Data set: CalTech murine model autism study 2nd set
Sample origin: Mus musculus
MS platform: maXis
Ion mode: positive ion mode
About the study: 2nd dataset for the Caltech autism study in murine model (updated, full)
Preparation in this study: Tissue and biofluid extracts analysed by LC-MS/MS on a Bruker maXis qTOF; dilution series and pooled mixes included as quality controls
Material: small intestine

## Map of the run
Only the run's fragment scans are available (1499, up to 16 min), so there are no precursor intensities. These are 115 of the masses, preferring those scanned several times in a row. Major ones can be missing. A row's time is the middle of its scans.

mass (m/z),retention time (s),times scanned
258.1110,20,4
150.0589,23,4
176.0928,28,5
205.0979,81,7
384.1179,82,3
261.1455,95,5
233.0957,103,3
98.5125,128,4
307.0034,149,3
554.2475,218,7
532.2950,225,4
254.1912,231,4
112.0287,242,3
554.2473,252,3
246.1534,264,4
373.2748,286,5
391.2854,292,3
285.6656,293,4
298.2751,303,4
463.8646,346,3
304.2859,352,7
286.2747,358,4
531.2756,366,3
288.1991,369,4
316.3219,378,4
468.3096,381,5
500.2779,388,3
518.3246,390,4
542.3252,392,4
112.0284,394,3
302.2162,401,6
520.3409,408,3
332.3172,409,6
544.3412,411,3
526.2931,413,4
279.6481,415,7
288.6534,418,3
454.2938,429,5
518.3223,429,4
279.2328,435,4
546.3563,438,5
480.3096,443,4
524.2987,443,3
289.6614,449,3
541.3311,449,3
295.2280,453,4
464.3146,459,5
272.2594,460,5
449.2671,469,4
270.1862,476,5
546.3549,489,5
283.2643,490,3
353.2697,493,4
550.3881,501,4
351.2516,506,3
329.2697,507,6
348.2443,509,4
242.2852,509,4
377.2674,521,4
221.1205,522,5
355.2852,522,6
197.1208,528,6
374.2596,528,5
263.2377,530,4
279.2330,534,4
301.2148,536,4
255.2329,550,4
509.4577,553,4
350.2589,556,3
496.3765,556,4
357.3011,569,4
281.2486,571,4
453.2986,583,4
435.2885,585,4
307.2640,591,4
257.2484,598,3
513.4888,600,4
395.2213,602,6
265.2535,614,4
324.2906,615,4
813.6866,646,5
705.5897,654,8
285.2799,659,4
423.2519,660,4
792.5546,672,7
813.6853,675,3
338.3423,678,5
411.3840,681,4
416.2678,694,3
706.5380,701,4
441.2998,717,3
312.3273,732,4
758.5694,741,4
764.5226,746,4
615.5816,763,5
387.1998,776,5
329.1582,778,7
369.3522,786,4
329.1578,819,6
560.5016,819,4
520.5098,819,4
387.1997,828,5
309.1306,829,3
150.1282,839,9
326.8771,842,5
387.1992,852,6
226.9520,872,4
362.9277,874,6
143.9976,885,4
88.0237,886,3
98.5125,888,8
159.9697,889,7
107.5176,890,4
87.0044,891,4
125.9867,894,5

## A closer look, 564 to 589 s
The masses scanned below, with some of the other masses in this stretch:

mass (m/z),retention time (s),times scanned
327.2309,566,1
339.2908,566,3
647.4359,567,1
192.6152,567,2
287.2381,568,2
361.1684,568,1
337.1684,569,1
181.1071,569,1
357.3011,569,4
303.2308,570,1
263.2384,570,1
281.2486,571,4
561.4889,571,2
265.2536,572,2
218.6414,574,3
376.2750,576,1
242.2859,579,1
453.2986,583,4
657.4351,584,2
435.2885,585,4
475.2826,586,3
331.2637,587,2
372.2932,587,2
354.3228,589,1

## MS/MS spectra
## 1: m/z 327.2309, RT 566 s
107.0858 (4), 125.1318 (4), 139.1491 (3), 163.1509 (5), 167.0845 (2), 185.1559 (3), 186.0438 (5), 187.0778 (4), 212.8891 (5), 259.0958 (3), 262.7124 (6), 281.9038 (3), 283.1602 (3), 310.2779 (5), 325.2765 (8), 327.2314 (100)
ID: Composition C20H32NaO2+; not identified further. This ion alone may not settle the call.

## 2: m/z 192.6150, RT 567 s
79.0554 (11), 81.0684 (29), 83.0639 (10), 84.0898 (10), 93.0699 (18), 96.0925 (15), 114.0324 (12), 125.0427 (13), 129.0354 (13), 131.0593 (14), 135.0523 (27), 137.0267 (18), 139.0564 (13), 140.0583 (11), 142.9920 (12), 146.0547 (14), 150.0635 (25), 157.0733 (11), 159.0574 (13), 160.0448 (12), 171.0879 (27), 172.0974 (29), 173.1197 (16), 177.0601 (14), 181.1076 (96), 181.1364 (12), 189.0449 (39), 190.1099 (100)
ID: No formula scored well. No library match.

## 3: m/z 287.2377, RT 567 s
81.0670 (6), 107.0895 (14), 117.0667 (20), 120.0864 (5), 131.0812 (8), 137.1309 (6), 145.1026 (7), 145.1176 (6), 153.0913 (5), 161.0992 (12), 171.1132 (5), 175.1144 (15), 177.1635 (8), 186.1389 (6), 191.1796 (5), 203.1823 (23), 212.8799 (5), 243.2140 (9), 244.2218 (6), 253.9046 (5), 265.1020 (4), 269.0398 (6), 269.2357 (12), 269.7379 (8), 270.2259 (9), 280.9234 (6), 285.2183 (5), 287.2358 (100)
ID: No formula scored well. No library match.

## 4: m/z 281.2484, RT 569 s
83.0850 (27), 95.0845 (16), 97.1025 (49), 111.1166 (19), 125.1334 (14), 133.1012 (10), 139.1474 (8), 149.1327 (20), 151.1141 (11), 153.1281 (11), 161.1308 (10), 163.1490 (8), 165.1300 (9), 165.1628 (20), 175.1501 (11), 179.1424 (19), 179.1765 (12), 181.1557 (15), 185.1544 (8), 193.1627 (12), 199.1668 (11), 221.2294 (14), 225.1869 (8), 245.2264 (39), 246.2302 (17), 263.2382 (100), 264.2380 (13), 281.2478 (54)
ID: Composition C18H33O2+; not identified further. A better scan would help confirm this. (p = 0.97).
Fragment ions: 281.2478 C18H33O2+ precursor | 263.2382 C18H31O+ | 245.2264 C18H29+ | 185.1544 C11H21O2+ | 163.1490 C12H19+ | 153.1281 C10H17O+ | 149.1327 C11H17+ | 133.1012 C10H13+ | 125.1334 C9H17+ | 111.1166 C8H15+ | 83.0850 C6H11+

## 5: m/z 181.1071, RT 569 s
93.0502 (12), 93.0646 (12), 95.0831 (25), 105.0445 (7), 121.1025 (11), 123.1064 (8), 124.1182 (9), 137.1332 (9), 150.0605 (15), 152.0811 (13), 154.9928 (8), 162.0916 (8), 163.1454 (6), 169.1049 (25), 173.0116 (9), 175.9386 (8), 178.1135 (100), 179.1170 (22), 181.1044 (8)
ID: Fragments with one fitting formula: 105.0445 C6H5N2+. No formula scored well. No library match.

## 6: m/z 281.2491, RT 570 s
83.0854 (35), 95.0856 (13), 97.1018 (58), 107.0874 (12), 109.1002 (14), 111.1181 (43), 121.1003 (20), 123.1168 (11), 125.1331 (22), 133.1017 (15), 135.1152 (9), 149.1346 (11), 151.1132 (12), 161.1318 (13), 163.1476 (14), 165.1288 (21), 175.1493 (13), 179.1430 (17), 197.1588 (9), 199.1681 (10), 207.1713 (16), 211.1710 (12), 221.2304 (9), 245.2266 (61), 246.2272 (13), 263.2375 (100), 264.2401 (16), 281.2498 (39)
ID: Composition C18H33O2+; not identified further. A better scan would help confirm this. (p = 0.96).
Fragment ions: 281.2498 C18H33O2+ precursor | 263.2375 C18H31O+ | 245.2266 C18H29+ | 179.1430 C12H19O+ | 165.1288 C11H17O+ | 163.1476 C12H19+ | 133.1017 C10H13+ | 125.1331 C9H17+ | 123.1168 C9H15+ | 97.1018 C7H13+ | 95.0856 C7H11+ | 83.0854 C6H11+

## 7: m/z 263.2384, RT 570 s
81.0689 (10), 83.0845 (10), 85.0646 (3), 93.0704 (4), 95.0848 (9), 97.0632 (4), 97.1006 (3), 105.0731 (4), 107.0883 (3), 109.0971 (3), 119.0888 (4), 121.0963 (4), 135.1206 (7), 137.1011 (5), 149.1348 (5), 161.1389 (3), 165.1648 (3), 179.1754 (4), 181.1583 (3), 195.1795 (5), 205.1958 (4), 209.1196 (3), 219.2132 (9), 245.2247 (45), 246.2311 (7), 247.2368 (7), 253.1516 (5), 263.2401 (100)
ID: Fragments with one fitting formula: 165.1648 C12H21+, 93.0704 C7H9+. No formula scored well. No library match.

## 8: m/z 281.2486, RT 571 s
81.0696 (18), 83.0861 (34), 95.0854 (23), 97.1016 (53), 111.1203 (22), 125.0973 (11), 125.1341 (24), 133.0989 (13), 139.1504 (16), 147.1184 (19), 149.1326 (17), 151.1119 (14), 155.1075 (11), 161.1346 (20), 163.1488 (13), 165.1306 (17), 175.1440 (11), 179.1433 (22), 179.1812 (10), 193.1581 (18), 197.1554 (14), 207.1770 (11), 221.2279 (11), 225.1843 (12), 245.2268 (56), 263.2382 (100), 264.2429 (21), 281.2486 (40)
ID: Likely formula C18H32O2 ([M+H]+, ion C18H33O2+). (p = 0.83). Likely class: Fatty Acyls.
Fragment ions: 281.2486 C18H33O2+ precursor | 263.2382 C18H31O+ | 245.2268 C18H29+ | 221.2279 C16H29+ | 179.1433 C12H19O+ | 163.1488 C12H19+ | 155.1075 C9H15O2+ | 151.1119 C10H15O+ | 149.1326 C11H17+ | 125.0973 C8H13O+ | 97.1016 C7H13+ | 95.0854 C7H11+ | 83.0861 C6H11+ | 81.0696 C6H9+

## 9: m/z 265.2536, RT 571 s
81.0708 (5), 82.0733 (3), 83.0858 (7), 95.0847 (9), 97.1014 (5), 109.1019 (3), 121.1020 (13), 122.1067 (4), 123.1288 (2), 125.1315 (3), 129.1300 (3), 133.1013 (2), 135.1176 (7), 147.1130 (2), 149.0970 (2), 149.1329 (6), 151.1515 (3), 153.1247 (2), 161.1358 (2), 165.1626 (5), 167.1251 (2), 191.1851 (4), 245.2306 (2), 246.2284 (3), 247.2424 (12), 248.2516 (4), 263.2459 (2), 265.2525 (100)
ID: Composition C18H33O+; not identified further.

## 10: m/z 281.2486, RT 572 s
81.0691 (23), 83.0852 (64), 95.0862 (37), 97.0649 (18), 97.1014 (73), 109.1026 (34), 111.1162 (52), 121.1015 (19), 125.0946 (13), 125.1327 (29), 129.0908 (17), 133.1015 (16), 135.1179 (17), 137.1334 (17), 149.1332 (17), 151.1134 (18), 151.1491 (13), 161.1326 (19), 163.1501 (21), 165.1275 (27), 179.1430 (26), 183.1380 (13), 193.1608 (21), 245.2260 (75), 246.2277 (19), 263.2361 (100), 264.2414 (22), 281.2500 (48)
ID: Likely formula C18H32O2 ([M+H]+, ion C18H33O2+). (p = 0.84).
Fragment ions: 281.2500 C18H33O2+ precursor | 245.2260 C18H29+ | 183.1380 C11H19O2+ | 179.1430 C12H19O+ | 165.1275 C11H17O+ | 151.1491 C11H19+ | 149.1332 C11H17+ | 137.1334 C10H17+ | 135.1179 C10H15+ | 133.1015 C10H13+ | 129.0908 C7H13O2+ | 125.1327 C9H17+ | 121.1015 C9H13+ | 111.1162 C8H15+ | 97.1014 C7H13+ | 97.0649 C6H9O+ | 95.0862 C7H11+ | 83.0852 C6H11+ | 81.0691 C6H9+

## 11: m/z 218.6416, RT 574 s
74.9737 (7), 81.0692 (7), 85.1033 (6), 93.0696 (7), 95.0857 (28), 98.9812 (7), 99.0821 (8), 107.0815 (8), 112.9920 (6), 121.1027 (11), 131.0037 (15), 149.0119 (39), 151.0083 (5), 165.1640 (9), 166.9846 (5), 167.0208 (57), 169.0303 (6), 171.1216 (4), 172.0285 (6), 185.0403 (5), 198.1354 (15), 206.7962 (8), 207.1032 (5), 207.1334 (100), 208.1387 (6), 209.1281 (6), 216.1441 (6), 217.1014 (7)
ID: No formula scored well. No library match.

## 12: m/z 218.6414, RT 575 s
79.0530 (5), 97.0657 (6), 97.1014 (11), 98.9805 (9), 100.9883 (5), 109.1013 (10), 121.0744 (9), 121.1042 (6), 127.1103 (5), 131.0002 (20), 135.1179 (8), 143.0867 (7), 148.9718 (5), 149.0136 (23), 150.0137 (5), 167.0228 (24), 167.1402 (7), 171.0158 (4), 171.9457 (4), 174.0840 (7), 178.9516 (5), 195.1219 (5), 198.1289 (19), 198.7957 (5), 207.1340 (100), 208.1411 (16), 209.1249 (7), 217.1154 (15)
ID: No formula scored well. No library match.

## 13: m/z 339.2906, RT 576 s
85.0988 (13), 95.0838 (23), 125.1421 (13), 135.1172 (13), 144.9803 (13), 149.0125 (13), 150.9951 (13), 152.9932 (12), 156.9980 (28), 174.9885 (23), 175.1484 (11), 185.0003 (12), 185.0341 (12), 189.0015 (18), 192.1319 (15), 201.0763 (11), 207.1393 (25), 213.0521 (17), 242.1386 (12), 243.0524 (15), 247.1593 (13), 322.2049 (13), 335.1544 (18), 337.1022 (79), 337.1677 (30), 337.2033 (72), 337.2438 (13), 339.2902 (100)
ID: Tentative composition C21H39O3+. A better scan would help confirm this. Some main peaks are unassigned, so the spectrum may be mixed.

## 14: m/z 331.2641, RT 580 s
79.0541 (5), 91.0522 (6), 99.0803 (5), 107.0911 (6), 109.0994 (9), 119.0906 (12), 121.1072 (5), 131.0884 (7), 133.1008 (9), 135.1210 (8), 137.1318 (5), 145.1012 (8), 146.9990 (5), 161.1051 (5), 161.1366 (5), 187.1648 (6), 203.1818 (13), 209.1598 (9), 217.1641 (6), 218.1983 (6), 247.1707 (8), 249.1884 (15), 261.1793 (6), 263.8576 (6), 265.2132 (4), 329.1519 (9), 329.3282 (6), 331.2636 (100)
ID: Tentative composition C22H35O2+.

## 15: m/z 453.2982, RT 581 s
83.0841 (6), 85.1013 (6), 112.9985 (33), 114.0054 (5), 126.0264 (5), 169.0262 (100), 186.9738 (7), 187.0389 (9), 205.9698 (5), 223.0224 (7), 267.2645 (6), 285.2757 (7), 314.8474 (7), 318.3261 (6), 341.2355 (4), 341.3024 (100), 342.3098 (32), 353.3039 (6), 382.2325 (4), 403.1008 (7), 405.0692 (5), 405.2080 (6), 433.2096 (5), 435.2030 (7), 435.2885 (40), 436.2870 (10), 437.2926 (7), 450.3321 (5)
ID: Tentative composition C22H46O7P+. A better scan would help confirm this.

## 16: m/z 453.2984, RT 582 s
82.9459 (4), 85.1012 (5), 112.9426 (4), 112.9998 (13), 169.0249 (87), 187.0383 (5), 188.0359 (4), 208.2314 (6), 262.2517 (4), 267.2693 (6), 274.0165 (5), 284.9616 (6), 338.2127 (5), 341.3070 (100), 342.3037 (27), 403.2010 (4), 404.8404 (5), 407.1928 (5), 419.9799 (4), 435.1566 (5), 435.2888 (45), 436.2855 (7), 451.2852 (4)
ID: Likely CCCCCCCCCCCCCCCCCC(=O)OCC(O)COP(=O)(O)OC or a close isomer (C22H45O7P, [M+H]+). A better scan would help confirm this. (p = 0.79).
Fragment ions: 435.2888 C22H44O6P+ | 341.3070 C21H41O3+ | 267.2693 C18H35O+ | 112.9998 CH6O4P+ | 85.1012 C6H13+

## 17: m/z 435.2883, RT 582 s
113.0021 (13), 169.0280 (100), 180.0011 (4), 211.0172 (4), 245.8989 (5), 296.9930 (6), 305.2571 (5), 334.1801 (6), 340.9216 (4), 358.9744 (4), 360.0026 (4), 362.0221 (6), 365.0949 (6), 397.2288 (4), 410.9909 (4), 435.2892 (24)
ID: Elutes with scan 16, and together they fit one molecule, C22H45O7P, as [M+H]+ there and [M+H-H2O]+ here. So this ion is probably C22H44O6P+.

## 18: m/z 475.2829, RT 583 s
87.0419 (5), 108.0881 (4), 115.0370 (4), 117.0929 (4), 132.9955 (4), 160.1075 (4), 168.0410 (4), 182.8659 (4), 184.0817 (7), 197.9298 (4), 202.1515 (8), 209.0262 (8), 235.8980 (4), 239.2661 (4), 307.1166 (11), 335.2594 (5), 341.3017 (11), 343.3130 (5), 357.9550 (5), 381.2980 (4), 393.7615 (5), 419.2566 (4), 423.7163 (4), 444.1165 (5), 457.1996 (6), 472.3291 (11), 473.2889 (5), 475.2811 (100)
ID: Composition C22H45NaO7P+; not identified further. This ion alone may not settle the call.

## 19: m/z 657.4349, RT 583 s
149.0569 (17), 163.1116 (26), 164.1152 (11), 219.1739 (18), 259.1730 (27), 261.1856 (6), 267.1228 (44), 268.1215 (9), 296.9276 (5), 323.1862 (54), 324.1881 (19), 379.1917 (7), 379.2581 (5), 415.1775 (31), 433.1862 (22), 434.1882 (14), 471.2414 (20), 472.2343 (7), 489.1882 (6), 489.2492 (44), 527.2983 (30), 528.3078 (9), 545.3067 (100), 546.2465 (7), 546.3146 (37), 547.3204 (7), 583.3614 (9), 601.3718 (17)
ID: Composition C39H61O8+; not identified further.

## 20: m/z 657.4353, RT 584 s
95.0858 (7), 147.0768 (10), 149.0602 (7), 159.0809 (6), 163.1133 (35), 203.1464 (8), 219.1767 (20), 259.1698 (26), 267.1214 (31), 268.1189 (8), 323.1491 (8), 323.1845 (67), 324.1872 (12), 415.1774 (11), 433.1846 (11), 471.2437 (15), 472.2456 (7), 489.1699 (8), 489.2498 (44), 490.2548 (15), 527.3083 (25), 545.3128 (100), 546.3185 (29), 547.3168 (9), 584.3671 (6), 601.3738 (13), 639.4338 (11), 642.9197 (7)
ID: Tentatively CC(C)(C)c1cc(CCC(=O)OCC(CO)(CO)COC(=O)CCc2cc(C(C)(C)C)c(O)c(C(C)(C)C)c2)cc(C(C)(C)C)c1O or a related isomer (C39H60O8, [M+H]+). (p = 0.52). Likely class: Benzene and substituted derivatives.
Fragment ions: 601.3738 C35H53O8+ | 545.3128 C31H45O8+ | 489.2498 C27H37O8+ | 415.1774 C23H27O7+ | 323.1845 C18H27O5+ | 323.1491 C17H23O6+ | 259.1698 C17H23O2+ | 159.0809 C11H11O+ | 149.0602 C9H9O2+ | 95.0858 C7H11+
Structure candidates for C39H60O8 [M+H]+, most likely first: 0.34 CC(C)(C)c1cc(CCC(=O)OCC(CO)(CO)COC(=O)CCc2cc(C(C)(C)C)c(O)c(C(C)(C)C)c2)cc(C(C)(C)C)c1O | 0.04 CC(C)(C)c1cc(CCC(=O)OCC(C)(COC(=O)CCc2cc(C(C)(C)C)c(O)c(C(C)(C)C)c2)C(O)O)cc(C(C)(C)C)c1O | 0.62 something else

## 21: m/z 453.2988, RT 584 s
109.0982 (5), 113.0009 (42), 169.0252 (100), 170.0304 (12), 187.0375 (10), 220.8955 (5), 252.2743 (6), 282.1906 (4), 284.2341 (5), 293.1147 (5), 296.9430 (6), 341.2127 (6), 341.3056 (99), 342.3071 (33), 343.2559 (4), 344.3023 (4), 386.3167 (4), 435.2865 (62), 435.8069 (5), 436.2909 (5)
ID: Tentative composition C22H46O7P+. A better scan would help confirm this. (p = 0.76).
Fragment ions: 435.2865 C22H44O6P+ | 341.3056 C21H41O3+ | 187.0375 C4H12O6P+ | 113.0009 CH6O4P+

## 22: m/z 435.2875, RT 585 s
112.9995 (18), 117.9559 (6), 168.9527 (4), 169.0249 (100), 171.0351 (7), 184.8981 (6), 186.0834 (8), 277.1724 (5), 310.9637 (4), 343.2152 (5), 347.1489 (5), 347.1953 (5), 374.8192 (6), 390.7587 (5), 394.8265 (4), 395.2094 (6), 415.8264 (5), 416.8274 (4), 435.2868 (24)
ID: Elutes with scan 16, and together they fit one molecule, C22H45O7P, as [M+H]+ there and [M+H-H2O]+ here. The ion is then C22H44O6P+.

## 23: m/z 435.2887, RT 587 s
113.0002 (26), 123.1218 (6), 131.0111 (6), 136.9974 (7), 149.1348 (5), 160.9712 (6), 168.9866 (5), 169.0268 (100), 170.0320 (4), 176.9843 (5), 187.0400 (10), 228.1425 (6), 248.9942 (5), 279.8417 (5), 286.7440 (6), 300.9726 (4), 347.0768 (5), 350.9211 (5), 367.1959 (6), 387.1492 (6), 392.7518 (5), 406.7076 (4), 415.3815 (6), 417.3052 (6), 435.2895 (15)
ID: Elutes with scan 16, and together they fit one molecule, C22H45O7P, as [M+H]+ there and [M+H-H2O]+ here. So this ion is probably C22H44O6P+.
Fragment ions: 435.2895 C22H44O6P+ precursor | 169.0268 C4H10O5P+ | 131.0111 CH8O5P+ | 113.0002 CH6O4P+

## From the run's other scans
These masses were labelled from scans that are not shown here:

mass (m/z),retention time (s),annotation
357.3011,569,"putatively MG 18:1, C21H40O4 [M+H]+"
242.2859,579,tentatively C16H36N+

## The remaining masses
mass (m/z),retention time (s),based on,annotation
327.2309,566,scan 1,probably C20H32NaO2+
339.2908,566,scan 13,tentatively C21H39O3+ (the spectrum may be mixed)
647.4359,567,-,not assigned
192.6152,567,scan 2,not assigned
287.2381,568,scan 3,not assigned
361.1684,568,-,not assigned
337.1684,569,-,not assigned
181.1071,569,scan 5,not assigned
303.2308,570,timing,probably [M+Na]+ of the molecule that gives 281.2486 (C18H32O2)
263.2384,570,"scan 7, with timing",probably [M+H-H2O]+ of the molecule that gives 281.2486 (C18H32O2)
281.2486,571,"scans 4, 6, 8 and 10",probably C18H32O2 [M+H]+
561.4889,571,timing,probably [2M+H]+ of the molecule that gives 281.2486 (C18H32O2)
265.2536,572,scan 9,probably C18H33O+
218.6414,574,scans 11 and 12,not assigned
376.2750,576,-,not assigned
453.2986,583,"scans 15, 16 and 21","likely CCCCCCCCCCCCCCCCCC(=O)OCC(O)COP(=O)(O)OC or an isomer, C22H45O7P [M+H]+"
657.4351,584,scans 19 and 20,"tentatively CC(C)(C)c1cc(CCC(=O)OCC(CO)(CO)COC(=O)CCc2cc(C(C)(C)C)c(O)c(C(C)(C)C)c2)cc(C(C)(C)C)c1O or an isomer, C39H60O8 [M+H]+, usually a lab contaminant"
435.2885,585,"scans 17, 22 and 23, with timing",probably [M+H-H2O]+ of the molecule that gives 453.2986 (likely CCCCCCCCCCCCCCCCCC(=O)OCC(O)COP(=O)(O)OC or an isomer)
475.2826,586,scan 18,probably C22H45NaO7P+
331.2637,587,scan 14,tentatively C22H35O2+
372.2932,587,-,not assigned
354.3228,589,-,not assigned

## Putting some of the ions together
- At 571 s, 4 masses probably come from one molecule, C18H32O2: 281.2486 [M+H]+, 303.2308 [M+Na]+, 263.2384 [M+H-H2O]+ and 561.4889 [2M+H]+.
- At 583 s, 2 masses probably come from one molecule, likely CCCCCCCCCCCCCCCCCC(=O)OCC(O)COP(=O)(O)OC or an isomer (C22H45O7P): 453.2986 [M+H]+ and 435.2885 [M+H-H2O]+.